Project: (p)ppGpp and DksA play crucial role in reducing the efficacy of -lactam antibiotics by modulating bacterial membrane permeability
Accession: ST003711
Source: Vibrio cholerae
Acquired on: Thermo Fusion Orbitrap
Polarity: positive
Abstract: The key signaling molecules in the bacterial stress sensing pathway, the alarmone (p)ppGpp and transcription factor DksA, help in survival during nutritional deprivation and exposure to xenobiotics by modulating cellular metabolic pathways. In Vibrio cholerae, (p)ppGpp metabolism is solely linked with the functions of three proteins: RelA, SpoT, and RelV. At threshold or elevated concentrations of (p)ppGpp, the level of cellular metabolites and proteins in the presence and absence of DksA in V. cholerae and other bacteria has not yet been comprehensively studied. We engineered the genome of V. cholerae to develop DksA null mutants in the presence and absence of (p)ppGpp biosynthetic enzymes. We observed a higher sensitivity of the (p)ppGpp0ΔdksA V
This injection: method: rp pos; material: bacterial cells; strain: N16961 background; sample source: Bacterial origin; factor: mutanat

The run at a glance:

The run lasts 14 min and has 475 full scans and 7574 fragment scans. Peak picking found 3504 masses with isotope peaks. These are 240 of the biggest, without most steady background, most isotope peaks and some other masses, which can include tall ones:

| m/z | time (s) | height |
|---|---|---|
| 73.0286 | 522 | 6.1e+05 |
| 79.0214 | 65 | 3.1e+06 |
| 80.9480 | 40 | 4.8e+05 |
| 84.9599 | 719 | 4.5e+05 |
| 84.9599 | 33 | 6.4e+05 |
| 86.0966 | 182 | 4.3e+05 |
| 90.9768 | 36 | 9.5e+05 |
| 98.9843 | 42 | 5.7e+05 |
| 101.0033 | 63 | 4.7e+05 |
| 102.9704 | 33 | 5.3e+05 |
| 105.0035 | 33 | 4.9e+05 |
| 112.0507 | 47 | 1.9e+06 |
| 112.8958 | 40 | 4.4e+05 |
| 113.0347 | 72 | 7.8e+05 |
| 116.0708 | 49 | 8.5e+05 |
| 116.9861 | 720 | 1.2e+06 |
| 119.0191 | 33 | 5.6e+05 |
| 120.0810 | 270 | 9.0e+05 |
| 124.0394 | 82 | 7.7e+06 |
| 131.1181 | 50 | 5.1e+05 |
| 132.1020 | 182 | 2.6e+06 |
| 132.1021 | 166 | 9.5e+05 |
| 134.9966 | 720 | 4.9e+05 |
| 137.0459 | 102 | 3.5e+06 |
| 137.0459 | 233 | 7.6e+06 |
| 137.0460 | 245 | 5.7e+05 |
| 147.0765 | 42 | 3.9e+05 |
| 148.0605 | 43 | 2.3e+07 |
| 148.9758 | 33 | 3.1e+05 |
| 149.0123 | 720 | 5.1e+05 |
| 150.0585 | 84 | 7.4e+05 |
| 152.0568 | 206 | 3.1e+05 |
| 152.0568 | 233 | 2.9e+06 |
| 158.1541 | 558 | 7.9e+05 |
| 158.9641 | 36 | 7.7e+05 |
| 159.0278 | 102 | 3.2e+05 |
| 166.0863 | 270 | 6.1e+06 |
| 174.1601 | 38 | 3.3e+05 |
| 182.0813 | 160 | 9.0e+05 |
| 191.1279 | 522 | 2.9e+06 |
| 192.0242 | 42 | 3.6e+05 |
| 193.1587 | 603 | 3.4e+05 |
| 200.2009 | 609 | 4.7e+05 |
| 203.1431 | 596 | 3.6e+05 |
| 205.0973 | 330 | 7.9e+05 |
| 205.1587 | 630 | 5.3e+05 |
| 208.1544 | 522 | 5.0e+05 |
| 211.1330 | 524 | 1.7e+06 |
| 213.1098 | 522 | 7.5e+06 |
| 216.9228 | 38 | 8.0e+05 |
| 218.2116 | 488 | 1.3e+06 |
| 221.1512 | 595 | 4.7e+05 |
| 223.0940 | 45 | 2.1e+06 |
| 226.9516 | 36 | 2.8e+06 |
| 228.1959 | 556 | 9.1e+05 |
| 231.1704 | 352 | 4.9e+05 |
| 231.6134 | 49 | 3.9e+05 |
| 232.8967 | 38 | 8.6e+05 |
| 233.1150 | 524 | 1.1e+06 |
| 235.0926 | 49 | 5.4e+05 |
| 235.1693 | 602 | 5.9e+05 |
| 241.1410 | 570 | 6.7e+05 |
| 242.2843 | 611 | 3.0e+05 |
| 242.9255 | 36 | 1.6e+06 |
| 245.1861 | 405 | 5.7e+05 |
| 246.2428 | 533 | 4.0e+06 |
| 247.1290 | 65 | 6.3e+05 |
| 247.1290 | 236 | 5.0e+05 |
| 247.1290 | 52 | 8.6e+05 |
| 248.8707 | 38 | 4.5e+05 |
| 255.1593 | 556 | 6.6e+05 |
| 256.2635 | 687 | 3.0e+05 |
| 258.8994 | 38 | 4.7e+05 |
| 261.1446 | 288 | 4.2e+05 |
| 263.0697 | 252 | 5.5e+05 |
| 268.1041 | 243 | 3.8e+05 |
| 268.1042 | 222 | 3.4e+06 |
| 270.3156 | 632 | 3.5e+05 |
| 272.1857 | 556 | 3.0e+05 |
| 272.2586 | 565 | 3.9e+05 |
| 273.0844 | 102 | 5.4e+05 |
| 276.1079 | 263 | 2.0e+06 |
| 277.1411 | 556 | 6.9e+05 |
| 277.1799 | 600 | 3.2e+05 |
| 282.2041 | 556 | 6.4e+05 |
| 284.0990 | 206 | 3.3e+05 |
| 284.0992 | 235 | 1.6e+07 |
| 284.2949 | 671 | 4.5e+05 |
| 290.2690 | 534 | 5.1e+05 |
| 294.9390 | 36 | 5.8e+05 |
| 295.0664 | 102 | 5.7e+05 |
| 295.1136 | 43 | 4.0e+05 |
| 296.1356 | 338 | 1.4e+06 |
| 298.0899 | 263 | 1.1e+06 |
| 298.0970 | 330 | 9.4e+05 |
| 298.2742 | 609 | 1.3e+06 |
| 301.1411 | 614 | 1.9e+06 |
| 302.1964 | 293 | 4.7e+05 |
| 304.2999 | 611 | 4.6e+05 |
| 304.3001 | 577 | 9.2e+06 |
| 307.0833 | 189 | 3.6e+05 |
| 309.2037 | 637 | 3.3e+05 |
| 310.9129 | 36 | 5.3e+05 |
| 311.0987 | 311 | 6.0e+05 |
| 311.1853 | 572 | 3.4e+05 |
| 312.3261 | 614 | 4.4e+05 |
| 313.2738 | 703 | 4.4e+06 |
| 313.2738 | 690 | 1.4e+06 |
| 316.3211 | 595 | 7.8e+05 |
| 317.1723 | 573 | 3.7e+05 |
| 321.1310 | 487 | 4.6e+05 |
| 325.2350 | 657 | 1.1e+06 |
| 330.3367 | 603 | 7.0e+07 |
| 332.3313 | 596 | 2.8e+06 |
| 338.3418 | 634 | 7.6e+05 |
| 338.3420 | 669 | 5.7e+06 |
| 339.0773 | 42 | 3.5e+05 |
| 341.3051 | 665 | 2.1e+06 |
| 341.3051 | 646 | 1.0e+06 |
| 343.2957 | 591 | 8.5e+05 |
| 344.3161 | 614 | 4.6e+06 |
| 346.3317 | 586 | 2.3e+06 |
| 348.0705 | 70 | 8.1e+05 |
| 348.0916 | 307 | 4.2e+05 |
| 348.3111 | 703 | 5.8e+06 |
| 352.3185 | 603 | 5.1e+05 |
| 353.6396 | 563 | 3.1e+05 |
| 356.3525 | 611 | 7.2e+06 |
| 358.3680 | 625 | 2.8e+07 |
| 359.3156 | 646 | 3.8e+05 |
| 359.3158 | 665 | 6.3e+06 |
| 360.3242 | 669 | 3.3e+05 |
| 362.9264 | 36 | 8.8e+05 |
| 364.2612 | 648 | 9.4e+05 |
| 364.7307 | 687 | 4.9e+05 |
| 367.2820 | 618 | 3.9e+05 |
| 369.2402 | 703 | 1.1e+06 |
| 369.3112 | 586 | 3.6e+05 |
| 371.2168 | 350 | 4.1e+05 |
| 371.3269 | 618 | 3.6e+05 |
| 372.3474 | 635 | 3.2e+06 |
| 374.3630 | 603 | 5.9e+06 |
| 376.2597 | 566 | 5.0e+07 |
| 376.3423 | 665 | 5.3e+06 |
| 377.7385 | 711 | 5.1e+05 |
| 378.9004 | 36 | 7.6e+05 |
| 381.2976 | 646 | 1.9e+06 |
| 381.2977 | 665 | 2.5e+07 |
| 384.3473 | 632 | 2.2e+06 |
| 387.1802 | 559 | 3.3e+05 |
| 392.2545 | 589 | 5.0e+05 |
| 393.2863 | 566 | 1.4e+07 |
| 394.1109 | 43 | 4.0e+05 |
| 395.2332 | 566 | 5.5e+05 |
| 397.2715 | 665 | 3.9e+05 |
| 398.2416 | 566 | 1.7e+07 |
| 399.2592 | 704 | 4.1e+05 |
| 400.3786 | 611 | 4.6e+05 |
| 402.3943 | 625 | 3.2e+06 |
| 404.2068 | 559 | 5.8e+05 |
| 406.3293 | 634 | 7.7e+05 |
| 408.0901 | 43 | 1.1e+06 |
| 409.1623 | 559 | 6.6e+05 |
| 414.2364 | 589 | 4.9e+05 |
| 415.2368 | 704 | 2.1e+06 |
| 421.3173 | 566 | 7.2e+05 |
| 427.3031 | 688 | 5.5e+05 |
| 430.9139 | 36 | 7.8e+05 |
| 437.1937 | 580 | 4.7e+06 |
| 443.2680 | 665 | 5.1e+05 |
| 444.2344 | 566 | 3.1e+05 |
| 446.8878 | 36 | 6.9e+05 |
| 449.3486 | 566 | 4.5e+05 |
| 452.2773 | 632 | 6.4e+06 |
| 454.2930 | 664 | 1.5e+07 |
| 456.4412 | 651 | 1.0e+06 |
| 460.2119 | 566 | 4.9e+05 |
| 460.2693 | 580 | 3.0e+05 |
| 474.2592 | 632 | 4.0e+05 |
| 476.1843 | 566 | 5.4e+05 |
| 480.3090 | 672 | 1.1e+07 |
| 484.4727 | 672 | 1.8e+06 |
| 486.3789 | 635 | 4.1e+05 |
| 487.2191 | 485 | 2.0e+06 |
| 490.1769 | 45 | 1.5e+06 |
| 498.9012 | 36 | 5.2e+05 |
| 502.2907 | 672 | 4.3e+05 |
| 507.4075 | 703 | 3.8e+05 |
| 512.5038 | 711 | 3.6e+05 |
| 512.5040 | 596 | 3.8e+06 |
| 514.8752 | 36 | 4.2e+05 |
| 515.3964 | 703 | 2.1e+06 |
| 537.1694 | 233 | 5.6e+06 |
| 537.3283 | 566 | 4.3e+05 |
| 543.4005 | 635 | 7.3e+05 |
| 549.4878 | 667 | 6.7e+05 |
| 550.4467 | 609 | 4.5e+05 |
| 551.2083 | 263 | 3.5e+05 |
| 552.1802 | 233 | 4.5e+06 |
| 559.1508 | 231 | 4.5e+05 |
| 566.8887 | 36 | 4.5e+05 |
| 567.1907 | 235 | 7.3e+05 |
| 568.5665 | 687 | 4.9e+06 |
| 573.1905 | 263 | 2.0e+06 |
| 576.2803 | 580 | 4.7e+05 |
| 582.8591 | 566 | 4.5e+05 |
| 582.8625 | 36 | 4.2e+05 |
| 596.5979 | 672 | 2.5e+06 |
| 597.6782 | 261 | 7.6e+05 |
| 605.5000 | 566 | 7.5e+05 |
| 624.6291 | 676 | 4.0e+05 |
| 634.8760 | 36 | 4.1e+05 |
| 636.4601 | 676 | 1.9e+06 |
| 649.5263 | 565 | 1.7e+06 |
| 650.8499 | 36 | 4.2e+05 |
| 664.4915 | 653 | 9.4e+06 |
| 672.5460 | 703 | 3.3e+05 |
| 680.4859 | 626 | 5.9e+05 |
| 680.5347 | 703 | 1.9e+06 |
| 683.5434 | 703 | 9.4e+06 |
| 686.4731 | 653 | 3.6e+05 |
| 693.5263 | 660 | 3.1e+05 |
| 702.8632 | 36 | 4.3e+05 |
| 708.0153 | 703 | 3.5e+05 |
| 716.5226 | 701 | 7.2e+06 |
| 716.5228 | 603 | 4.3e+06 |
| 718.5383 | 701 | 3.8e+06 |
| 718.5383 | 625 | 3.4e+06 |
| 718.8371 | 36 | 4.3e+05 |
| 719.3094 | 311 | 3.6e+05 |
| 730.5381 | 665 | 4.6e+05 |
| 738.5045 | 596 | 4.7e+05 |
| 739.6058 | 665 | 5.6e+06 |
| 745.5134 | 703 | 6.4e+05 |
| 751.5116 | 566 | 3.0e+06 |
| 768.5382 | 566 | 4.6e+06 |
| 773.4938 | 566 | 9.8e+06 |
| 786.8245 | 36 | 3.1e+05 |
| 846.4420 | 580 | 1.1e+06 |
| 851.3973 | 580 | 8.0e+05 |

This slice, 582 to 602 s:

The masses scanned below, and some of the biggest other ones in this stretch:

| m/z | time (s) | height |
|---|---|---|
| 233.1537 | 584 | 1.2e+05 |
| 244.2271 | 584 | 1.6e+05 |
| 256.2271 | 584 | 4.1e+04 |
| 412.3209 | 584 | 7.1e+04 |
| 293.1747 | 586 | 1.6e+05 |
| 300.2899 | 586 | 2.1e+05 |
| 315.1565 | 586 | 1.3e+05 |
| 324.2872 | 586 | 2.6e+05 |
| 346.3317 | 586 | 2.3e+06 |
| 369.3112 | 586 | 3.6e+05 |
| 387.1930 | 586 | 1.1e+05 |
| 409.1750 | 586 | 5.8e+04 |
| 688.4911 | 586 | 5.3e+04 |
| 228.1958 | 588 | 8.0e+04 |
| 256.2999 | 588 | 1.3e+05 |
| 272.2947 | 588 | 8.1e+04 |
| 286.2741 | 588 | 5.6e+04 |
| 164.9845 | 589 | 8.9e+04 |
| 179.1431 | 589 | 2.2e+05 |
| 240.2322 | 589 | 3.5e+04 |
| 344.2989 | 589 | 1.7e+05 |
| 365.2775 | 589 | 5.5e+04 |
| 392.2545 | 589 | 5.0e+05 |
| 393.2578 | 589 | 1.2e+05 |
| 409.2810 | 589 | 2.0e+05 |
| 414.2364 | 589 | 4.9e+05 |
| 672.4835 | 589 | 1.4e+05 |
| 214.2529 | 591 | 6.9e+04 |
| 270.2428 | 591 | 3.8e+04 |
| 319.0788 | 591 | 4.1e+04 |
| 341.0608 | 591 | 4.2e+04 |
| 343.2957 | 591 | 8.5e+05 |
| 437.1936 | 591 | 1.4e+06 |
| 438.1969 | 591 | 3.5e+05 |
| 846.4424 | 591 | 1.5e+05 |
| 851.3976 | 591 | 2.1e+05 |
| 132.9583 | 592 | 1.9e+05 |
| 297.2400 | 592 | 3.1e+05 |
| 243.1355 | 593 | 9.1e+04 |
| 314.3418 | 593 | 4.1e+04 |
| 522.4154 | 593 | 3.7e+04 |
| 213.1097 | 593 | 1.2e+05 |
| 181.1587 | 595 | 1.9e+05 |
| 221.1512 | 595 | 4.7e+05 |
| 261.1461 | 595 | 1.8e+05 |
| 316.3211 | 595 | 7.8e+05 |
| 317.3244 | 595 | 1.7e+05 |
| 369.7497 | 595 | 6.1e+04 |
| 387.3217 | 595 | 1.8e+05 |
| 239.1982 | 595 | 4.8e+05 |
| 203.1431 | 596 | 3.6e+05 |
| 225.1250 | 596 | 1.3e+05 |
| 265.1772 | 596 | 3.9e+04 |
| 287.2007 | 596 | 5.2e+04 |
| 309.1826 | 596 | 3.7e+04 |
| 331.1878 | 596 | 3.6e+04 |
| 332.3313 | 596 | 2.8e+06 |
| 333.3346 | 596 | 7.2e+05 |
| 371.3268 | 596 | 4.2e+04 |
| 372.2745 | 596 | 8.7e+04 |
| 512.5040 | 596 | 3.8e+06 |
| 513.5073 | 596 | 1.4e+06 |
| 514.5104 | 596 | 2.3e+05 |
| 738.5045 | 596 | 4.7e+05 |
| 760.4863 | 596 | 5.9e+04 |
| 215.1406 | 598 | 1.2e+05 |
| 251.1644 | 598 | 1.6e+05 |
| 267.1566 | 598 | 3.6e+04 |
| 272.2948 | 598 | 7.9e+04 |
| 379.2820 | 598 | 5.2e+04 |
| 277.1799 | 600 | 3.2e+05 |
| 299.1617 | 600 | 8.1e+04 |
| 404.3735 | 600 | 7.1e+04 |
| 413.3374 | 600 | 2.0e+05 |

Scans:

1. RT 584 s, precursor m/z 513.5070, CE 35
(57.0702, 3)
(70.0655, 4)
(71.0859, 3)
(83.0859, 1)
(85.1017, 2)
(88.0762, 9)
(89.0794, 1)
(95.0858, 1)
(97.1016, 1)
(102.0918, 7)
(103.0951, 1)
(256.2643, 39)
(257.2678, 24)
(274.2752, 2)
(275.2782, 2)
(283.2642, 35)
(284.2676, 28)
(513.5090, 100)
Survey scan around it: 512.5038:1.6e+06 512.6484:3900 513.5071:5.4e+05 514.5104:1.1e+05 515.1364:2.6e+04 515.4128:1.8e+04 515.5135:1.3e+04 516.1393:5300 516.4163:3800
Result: The ion is C32H66NO3+. What was isolated is the M+1 isotope of that ion.

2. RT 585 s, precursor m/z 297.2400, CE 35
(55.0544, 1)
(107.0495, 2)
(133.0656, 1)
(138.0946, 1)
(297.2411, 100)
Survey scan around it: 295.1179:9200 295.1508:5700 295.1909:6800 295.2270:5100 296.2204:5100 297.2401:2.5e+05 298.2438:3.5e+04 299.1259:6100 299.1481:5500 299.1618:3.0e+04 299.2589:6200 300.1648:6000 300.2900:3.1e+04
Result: The ion is C16H34NaO3+. Another ion of the same compound would help confirm this.

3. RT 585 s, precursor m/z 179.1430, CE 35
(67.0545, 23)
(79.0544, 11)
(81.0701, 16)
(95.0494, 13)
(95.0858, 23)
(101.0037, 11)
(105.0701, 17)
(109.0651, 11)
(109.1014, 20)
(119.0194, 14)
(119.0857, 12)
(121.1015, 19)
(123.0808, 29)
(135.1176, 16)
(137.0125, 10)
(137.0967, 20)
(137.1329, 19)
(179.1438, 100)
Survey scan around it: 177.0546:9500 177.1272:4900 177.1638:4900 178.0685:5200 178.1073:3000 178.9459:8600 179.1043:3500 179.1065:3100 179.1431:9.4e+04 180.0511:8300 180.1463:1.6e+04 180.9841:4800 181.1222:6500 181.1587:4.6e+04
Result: Likely formula C12H18O ([M+H]+, ion C12H19O+).
Fragment ions:
  179.1438 = precursor
  137.1329 = C10H17+ (C2H2O lost)
  137.0967 = C9H13O+ (C3H6 lost)
  135.1176 = C10H15+ (C2H4O lost)
  123.0808 = C8H11O+ (C4H8 lost)
  121.1015 = C9H13+ (C3H6O lost)
  119.0857 = C9H11+ (C3H8O lost)
  109.1014 = C8H13+ (C4H6O lost)
  109.0651 = C7H9O+ (C5H10 lost)
  105.0701 = C8H9+ (C4H10O lost)
  95.0858 = C7H11+ (C5H8O lost)
  95.0494 = C6H7O+ (C6H12 lost)
  81.0701 = C6H9+ (C6H10O lost)
  79.0544 = C6H7+
  67.0545 = C5H7+

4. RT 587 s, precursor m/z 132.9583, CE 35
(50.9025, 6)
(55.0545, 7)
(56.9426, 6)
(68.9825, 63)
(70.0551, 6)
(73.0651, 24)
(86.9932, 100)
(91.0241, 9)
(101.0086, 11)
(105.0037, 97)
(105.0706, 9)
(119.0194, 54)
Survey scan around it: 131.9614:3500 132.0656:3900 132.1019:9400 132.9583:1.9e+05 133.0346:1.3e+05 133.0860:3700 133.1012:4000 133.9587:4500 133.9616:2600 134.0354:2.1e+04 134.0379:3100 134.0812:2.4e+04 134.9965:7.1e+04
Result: No formula scored well. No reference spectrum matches.

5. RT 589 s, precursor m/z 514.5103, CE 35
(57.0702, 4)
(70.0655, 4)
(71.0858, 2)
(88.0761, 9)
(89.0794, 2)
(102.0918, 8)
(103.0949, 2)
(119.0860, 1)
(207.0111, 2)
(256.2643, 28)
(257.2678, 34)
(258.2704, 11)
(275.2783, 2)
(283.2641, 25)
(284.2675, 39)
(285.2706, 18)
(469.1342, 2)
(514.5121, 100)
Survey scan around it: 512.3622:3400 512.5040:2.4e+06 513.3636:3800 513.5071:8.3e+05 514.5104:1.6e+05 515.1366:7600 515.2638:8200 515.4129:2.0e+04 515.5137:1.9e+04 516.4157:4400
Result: Ion formula probably C32H66NO3+. What was isolated is the M+2 isotope of that ion.

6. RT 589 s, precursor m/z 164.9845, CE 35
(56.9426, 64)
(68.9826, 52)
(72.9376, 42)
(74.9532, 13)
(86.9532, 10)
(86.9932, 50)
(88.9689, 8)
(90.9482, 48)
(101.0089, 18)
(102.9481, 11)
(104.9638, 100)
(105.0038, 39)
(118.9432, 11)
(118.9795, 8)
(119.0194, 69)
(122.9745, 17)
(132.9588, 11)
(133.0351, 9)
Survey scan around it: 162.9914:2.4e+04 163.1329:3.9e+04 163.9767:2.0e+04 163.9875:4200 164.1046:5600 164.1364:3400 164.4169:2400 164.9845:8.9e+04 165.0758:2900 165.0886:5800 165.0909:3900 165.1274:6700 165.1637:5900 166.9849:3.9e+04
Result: Reads as inorganic or metal-containing ion.

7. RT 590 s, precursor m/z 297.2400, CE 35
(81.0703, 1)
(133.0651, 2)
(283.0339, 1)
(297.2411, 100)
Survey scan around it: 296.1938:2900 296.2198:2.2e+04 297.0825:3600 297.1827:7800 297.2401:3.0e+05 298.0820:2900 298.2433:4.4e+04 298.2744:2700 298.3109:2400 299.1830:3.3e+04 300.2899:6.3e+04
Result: The ion is C16H34NaO3+. Another ion of the same compound would help confirm this.

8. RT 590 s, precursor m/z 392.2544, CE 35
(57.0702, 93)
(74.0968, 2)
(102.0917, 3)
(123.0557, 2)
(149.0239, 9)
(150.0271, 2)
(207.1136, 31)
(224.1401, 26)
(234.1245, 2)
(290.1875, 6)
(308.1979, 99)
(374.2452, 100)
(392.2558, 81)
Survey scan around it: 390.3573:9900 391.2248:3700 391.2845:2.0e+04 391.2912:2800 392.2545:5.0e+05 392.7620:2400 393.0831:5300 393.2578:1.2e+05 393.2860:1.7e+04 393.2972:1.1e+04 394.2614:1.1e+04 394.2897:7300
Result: Ion formula probably C21H34N3O4+.
Fragment ions:
  392.2558 = precursor
  374.2452 = C21H32N3O3+ (H2O lost)
  308.1979 = C16H26N3O3+ (C5H8O lost)
  290.1875 = C16H24N3O2+
  224.1401 = C11H18N3O2+
  207.1136 = C11H15N2O2+
  149.0239 = C8H5O3+
  57.0702 = C4H9+

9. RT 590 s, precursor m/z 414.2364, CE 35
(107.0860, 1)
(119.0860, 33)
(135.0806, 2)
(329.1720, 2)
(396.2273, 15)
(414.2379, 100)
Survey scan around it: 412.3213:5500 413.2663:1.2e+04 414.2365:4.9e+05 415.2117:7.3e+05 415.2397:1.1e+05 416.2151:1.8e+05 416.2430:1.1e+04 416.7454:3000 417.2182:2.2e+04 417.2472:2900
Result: Appears at about the same time as scan 8, and the two masses fit one molecule, C21H33N3O4, as [M+H]+ there and [M+Na]+ here. The ion is then C21H33N3NaO4+.
Fragment ions:
  414.2379 = precursor
  396.2273 = C21H31N3NaO3+ (H2O lost)
  135.0806 = C9H11O+
  119.0860 = C9H11+

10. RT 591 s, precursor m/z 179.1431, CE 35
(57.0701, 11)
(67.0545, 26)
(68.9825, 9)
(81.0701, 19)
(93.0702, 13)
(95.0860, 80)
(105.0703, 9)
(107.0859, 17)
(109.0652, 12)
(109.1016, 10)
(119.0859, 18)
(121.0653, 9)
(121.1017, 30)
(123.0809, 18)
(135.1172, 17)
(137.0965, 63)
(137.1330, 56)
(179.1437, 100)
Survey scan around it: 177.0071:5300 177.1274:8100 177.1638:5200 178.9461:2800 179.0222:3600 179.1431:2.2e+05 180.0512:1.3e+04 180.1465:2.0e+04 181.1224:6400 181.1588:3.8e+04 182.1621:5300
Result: Likely formula C12H18O ([M+H]+, ion C12H19O+).
Fragment ions:
  179.1437 = precursor
  137.1330 = C10H17+ (C2H2O lost)
  137.0965 = C9H13O+ (C3H6 lost)
  135.1172 = C10H15+ (C2H4O lost)
  123.0809 = C8H11O+ (C4H8 lost)
  121.1017 = C9H13+ (C3H6O lost)
  121.0653 = C8H9O+ (C4H10 lost)
  119.0859 = C9H11+ (C3H8O lost)
  109.1016 = C8H13+ (C4H6O lost)
  109.0652 = C7H9O+ (C5H10 lost)
  107.0859 = C8H11+ (C4H8O lost)
  105.0703 = C8H9+ (C4H10O lost)
  95.0860 = C7H11+ (C5H8O lost)
  93.0702 = C7H9+ (C5H10O lost)
  81.0701 = C6H9+ (C6H10O lost)
  67.0545 = C5H7+
  57.0701 = C4H9+

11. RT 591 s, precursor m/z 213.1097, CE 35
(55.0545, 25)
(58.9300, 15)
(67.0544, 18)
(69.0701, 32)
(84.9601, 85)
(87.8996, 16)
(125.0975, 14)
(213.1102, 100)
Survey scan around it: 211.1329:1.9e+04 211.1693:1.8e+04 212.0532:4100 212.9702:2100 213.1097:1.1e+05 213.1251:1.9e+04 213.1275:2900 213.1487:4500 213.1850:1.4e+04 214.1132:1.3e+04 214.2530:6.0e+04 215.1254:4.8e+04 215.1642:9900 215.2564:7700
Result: The ion is C9H18NaO4+. Another ion of the same compound would help confirm this.

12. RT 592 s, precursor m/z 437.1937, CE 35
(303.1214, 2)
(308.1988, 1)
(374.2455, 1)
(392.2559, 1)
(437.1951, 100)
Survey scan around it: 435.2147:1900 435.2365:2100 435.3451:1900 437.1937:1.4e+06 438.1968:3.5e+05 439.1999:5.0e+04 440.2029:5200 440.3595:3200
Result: Ion formula probably C24H30NaO6+. A better scan would help confirm this.
Fragment ions:
  437.1951 = precursor
  308.1988 = C18H28O4+•
  303.1214 = C15H20NaO5+
Ranked candidates for C24H30O6 [M+Na]+:
  CCc1ccc(C2OC3COC(c4ccc(CC)cc4)OC3C(C(O)CO)O2)cc1, p=0.10
  Dimethyldibenzylidene sorbitol, Cc1ccc(C2OC3COC(c4ccc(C)c(C)c4)OC3C(C(O)CO)O2)cc1C, p=0.04
  not listed, p=0.86

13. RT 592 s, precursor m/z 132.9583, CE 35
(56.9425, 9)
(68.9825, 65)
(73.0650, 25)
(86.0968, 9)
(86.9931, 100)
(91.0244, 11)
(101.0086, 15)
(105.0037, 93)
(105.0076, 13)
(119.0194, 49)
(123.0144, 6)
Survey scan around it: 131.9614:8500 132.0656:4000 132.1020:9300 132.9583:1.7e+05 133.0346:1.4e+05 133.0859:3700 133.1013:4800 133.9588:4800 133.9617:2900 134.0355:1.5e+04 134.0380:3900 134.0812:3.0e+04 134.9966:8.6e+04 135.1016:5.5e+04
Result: No formula scored well. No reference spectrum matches.

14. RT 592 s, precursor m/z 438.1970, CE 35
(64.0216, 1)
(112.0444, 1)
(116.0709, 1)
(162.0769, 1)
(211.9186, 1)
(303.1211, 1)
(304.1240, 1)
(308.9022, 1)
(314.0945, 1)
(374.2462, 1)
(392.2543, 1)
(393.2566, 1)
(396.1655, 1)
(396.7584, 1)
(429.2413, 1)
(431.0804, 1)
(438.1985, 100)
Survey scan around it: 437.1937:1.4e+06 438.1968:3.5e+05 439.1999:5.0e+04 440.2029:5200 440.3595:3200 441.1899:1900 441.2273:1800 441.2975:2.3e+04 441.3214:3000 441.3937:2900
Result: Ion formula probably C24H30NaO6+. What was isolated is the M+1 isotope of that ion.

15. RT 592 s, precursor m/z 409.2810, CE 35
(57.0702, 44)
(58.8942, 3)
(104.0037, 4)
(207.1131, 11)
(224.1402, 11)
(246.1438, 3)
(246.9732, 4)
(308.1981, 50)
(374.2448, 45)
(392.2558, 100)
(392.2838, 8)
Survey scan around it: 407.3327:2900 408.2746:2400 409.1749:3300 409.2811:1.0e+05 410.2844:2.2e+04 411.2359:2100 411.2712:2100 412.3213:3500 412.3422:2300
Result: Elutes with scan 9, and the two masses fit one molecule, C21H33N3O4, as [M+Na]+ there and [M+NH4]+ here. That would make the ion C21H37N4O4+.
Fragment ions:
  392.2558 = C21H34N3O4+ (NH3 lost)
  374.2448 = C21H32N3O3+ (H2O + NH3 lost)
  308.1981 = C16H26N3O3+
  224.1402 = C11H18N3O2+
  207.1131 = C11H15N2O2+
  57.0702 = C4H9+

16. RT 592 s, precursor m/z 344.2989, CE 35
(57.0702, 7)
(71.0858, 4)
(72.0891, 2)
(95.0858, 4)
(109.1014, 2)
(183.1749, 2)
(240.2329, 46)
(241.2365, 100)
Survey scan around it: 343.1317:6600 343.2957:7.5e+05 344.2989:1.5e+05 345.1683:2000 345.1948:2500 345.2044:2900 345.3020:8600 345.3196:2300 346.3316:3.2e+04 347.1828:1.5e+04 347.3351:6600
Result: The ion is C19H39N2O3+. What was isolated is the M+1 isotope of that ion.

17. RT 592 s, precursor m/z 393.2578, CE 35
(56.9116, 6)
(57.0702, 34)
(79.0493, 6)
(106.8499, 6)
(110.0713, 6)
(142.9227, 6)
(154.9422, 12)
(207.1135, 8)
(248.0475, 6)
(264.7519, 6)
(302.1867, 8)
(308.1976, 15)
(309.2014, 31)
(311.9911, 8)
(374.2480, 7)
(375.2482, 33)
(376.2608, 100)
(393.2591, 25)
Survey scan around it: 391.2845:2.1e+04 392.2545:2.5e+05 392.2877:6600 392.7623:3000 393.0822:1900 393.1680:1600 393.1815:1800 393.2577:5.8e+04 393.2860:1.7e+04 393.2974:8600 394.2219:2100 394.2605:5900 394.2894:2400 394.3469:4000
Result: Ion formula probably C21H34N3O4+. What was isolated is the M+1 isotope of that ion.

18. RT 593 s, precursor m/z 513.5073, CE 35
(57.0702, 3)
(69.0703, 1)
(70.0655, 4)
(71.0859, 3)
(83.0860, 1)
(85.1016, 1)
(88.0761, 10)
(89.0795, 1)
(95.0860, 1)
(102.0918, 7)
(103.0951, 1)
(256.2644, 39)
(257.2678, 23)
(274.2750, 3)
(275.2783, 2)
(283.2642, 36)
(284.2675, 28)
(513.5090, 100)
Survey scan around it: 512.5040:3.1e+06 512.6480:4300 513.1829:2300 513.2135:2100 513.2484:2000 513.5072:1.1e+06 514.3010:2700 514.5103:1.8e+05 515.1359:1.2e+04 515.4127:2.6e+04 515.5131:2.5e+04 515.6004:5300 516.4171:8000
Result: The ion is C32H66NO3+. What was isolated is the M+1 isotope of that ion.

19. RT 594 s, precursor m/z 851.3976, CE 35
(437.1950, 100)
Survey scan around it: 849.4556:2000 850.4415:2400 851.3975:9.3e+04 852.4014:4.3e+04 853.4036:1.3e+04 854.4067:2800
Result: Ion formula probably C48H60NaO12+. Another ion of the same compound would help confirm this.
Fragment ions:
  437.1950 = C24H30NaO6+

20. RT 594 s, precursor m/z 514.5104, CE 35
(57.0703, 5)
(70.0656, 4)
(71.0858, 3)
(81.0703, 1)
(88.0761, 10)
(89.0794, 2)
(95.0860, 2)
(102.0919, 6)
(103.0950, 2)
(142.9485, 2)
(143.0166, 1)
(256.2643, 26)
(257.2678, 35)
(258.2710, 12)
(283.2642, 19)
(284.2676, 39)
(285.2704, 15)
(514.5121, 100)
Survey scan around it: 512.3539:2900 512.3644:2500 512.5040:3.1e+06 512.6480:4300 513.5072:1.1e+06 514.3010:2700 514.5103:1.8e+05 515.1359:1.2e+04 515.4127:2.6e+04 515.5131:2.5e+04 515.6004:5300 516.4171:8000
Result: Ion formula probably C32H66NO3+. What was isolated is the M+2 isotope of that ion.

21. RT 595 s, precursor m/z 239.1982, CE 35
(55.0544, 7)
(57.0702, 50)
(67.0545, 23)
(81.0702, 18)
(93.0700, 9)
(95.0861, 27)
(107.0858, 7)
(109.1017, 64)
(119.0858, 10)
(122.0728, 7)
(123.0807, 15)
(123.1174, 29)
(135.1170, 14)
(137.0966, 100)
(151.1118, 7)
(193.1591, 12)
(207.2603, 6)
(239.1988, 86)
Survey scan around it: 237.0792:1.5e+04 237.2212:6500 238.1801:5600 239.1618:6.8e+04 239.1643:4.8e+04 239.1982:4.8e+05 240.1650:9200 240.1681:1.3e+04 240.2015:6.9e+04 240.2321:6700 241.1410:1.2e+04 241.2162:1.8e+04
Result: Ion formula probably C13H28NaO2+. Possibly formed in the source.
Fragment ions:
  239.1988 = precursor
  123.1174 = C9H15+
  109.1017 = C8H13+
  95.0861 = C7H11+
  81.0702 = C6H9+
  67.0545 = C5H7+
  57.0702 = C4H9+
  55.0544 = C4H7+

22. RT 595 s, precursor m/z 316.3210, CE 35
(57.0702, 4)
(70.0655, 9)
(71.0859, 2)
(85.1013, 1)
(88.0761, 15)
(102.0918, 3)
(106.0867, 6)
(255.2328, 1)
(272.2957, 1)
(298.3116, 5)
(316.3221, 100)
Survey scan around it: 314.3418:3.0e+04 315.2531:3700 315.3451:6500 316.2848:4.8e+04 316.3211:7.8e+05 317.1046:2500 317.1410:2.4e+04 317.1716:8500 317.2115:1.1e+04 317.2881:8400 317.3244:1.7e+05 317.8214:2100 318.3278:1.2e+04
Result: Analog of Lauryldiethanolamine (CCCCCCCCCCCCN(CCO)CCO); mass difference +42.0470, +C3H6. That gives C19H41NO2 ([M+H]+). Likely change: C3H6 more (longer chain).
Fragment ions:
  316.3221 = precursor
  298.3116 = C19H40NO+ (H2O lost)
  272.2957 = C17H38NO+ (C2H4O lost)
  106.0867 = C4H12NO2+
  102.0918 = C5H12NO+
  88.0761 = C4H10NO+
  85.1013 = C6H13+
  71.0859 = C5H11+
  70.0655 = C4H8N+
  57.0702 = C4H9+

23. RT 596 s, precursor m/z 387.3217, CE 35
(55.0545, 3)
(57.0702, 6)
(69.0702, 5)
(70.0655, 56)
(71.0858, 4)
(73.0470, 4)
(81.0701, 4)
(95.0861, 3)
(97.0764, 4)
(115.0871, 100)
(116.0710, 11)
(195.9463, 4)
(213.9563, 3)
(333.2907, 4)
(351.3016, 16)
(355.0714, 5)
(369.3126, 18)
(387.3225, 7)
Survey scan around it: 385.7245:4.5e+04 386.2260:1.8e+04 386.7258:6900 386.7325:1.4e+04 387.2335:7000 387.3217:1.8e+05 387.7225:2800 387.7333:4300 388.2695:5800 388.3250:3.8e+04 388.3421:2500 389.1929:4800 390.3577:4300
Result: [M+H]+ of C21H42N2O4; a weak lead is 3-hydroxyhexadecanoyl ornithine, CCCCCCCCCCCCCC(O)CC(=O)NC(CCCN)C(=O)O or something close to it.
Fragment ions:
  387.3225 = precursor
  369.3126 = C21H41N2O3+ (H2O lost)
  351.3016 = C21H39N2O2+ (2 H2O lost)
  116.0710 = C5H10NO2+
  115.0871 = C5H11N2O+
  97.0764 = C5H9N2+
  71.0858 = C5H11+
  70.0655 = C4H8N+
  69.0702 = C5H9+
  57.0702 = C4H9+

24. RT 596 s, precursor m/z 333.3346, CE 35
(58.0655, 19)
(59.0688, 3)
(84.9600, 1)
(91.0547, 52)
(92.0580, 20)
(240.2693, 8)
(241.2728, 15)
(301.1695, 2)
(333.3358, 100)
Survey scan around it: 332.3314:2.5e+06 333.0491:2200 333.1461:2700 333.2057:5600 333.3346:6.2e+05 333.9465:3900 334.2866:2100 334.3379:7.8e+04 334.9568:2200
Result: [M]+ of C23H42N; probably Benzyl-dimethyl-tetradecylammonium, CCCCCCCCCCCCCC[N+](C)(C)Cc1ccccc1 or a near isomer. What was isolated is the M+1 isotope of that ion.

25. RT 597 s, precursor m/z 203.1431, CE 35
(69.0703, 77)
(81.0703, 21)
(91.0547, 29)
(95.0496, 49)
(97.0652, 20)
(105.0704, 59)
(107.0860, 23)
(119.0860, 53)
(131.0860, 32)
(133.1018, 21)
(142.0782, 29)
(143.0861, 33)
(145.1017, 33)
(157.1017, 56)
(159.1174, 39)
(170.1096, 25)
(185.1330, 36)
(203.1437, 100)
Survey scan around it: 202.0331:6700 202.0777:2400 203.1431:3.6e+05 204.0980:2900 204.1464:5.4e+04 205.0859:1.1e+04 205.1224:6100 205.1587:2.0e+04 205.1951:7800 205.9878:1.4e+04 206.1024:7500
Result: The ion is C14H19O+.
Fragment ions:
  203.1437 = precursor
  185.1330 = C14H17+ (H2O lost)
  170.1096 = C13H14+•
  159.1174 = C12H15+ (C2H4O lost)
  157.1017 = C12H13+ (C2H6O lost)
  145.1017 = C11H13+ (C3H6O lost)
  143.0861 = C11H11+ (C3H8O lost)
  142.0782 = C11H10+•
  133.1018 = C10H13+ (C4H6O lost)
  131.0860 = C10H11+ (C4H8O lost)
  119.0860 = C9H11+ (C5H8O lost)
  107.0860 = C8H11+ (C6H8O lost)
  105.0704 = C8H9+ (C6H10O lost)
  97.0652 = C6H9O+
  95.0496 = C6H7O+
  91.0547 = C7H7+
  81.0703 = C6H9+
  69.0703 = C5H9+

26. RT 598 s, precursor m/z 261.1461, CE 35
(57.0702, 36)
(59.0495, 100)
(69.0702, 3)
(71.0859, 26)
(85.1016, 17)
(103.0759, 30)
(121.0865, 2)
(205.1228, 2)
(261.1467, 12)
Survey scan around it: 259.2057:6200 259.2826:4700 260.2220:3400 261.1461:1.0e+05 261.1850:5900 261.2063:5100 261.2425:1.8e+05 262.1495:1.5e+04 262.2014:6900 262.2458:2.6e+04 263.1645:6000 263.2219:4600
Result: The ion is C14H22NaO3+. Another ion of the same compound would help confirm this.
Fragment ions:
  261.1467 = precursor
  103.0759 = C5H11O2+
  85.1016 = C6H13+
  71.0859 = C5H11+
  59.0495 = C3H7O+
  57.0702 = C4H9+

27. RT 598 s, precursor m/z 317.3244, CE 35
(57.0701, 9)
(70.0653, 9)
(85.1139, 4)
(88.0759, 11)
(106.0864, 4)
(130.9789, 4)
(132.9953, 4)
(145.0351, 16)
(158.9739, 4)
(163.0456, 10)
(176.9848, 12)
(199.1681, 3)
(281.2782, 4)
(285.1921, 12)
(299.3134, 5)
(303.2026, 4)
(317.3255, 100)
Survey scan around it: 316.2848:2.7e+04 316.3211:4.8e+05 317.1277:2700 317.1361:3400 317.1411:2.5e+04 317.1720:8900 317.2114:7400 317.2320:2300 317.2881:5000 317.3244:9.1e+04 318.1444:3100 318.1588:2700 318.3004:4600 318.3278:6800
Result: The ion is C19H42NO2+. What was isolated is the M+1 isotope of that ion.

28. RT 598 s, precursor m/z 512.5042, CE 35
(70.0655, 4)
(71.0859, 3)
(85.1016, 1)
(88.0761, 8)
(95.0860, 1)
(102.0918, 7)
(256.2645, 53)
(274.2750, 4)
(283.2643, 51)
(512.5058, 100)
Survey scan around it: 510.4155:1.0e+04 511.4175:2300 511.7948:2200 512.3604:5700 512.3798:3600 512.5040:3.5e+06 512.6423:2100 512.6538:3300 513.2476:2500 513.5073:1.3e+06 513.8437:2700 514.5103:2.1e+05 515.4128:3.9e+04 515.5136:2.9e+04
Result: The ion is C32H66NO3+.
Fragment ions:
  512.5058 = precursor
  283.2643 = C18H35O2+
  274.2750 = C16H36NO2+
  256.2645 = C16H34NO+
  102.0918 = C5H12NO+
  88.0761 = C4H10NO+
  71.0859 = C5H11+
  70.0655 = C4H8N+

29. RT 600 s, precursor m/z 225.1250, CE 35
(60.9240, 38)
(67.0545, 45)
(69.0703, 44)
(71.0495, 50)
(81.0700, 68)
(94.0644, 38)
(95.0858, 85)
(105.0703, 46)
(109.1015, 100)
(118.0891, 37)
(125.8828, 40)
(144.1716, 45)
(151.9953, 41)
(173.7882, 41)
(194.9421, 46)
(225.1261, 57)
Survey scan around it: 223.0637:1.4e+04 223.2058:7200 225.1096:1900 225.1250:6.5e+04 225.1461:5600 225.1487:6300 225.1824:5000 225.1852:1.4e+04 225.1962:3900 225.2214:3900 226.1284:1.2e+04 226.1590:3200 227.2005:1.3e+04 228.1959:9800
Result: The ion is C14H18NaO+. Another ion of the same compound would help confirm this.
Fragment ions:
  225.1261 = precursor
  109.1015 = C8H13+
  105.0703 = C8H9+
  95.0858 = C7H11+
  81.0700 = C6H9+
  71.0495 = C4H7O+
  69.0703 = C5H9+
  67.0545 = C5H7+

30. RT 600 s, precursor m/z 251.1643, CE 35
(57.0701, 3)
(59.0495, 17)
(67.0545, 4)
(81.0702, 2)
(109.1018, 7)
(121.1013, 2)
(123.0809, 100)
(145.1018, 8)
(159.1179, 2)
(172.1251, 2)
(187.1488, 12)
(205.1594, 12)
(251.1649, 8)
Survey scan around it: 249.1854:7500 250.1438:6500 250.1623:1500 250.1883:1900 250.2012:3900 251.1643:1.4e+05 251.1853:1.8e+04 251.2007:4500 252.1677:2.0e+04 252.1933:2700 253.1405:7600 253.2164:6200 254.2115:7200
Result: The ion is C15H23O3+.
Fragment ions:
  251.1649 = precursor
  205.1594 = C14H21O+ (CH2O2 lost)
  187.1488 = C14H19+ (CH2O2 + H2O lost)
  145.1018 = C11H13+
  123.0809 = C8H11O+
  109.1018 = C8H13+
  59.0495 = C3H7O+

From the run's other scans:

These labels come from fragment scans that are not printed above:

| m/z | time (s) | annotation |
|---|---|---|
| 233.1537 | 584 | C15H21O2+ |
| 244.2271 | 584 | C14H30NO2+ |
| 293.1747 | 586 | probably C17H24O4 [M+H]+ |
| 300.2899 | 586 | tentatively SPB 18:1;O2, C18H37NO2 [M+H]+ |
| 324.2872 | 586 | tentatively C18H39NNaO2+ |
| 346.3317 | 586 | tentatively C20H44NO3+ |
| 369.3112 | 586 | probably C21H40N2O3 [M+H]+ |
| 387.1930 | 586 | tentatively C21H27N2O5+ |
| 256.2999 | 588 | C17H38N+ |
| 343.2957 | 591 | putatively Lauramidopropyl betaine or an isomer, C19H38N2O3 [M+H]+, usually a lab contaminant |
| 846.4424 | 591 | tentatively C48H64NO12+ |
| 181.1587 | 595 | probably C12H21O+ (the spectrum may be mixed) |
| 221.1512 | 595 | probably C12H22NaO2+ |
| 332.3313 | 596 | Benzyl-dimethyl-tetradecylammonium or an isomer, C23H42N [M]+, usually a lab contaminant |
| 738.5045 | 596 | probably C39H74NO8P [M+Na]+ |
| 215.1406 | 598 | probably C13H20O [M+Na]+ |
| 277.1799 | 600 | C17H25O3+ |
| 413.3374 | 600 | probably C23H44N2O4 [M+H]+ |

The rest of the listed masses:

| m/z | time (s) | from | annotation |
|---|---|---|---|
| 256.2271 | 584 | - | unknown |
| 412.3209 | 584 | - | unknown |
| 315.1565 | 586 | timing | probably [M+Na]+ of the molecule that gives 293.1747 (C17H24O4) |
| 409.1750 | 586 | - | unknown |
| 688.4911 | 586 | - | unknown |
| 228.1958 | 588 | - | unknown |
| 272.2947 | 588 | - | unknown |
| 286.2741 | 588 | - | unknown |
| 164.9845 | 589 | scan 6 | probably an inorganic or metal-containing ion |
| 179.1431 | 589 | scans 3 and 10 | probably C12H18O [M+H]+ |
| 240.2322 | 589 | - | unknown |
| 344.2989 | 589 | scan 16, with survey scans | probably an isotope peak of 343.2957 |
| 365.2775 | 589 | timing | probably [M+Na]+ of the molecule that gives 343.2957 (putatively Lauramidopropyl betaine or an isomer), usually a lab contaminant |
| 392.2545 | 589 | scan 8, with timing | probably [M+H]+ of the molecule that gives 414.2364 (C21H33N3O4) |
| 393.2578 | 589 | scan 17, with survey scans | probably an isotope peak of 392.2545 |
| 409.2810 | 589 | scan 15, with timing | probably [M+NH4]+ of the molecule that gives 414.2364 (C21H33N3O4) |
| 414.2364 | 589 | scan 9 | probably C21H33N3O4 [M+Na]+ |
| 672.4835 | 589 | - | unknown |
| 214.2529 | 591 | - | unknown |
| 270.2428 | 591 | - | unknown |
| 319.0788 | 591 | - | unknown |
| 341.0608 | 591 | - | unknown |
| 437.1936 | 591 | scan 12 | tentatively C24H30NaO6+ |
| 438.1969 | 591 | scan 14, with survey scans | probably an isotope peak of 437.1936 |
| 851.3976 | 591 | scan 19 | tentatively C48H60NaO12+ |
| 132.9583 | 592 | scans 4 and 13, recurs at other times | unknown (perhaps background, or a peak's tail) |
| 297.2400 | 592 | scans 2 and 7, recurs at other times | probably C16H34NaO3+ (perhaps background, or a peak's tail) |
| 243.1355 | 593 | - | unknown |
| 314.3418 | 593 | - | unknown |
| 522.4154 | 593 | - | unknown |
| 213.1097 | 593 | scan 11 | probably C9H18NaO4+ |
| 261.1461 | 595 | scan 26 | probably C14H22NaO3+ |
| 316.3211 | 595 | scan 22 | probably C19H41NO2 [M+H]+ |
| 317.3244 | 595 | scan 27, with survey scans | probably an isotope peak of 316.3211 |
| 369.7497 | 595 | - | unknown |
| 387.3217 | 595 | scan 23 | tentatively 3-hydroxyhexadecanoyl ornithine or an isomer, C21H42N2O4 [M+H]+ |
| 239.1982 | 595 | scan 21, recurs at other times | tentatively C13H28NaO2+ (perhaps background, or a peak's tail) |
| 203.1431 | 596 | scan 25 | C14H19O+ |
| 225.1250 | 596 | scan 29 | probably C14H18NaO+ |
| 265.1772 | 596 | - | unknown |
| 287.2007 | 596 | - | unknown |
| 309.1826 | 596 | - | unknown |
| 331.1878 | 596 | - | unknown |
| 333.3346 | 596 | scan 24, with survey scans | probably an isotope peak of 332.3313 |
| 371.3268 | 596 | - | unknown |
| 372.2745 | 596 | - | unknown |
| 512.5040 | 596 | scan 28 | C32H66NO3+ |
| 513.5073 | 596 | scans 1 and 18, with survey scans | probably an isotope peak of 512.5040 |
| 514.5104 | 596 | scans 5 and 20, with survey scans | probably an isotope peak of 512.5040 |
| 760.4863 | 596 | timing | probably [M+2Na-H]+ of the molecule that gives 738.5045 (C39H74NO8P) |
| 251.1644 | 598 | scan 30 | C15H23O3+ |
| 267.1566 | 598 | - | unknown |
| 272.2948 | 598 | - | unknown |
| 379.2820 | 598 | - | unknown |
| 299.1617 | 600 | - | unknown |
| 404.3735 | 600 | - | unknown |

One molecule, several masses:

- At 586 s, 2 masses probably come from one molecule, C17H24O4: 293.1747 [M+H]+ and 315.1565 [M+Na]+.
- At 589 s, 3 masses probably come from one molecule, C21H33N3O4: 414.2364 [M+Na]+, 392.2545 [M+H]+ and 409.2810 [M+NH4]+.
- At 591 s, 2 masses probably come from one molecule, putatively Lauramidopropyl betaine or an isomer (C19H38N2O3), usually a lab contaminant: 343.2957 [M+H]+ and 365.2775 [M+Na]+.
- At 596 s, 2 masses probably come from one molecule, C39H74NO8P: 738.5045 [M+Na]+ and 760.4863 [M+2Na-H]+.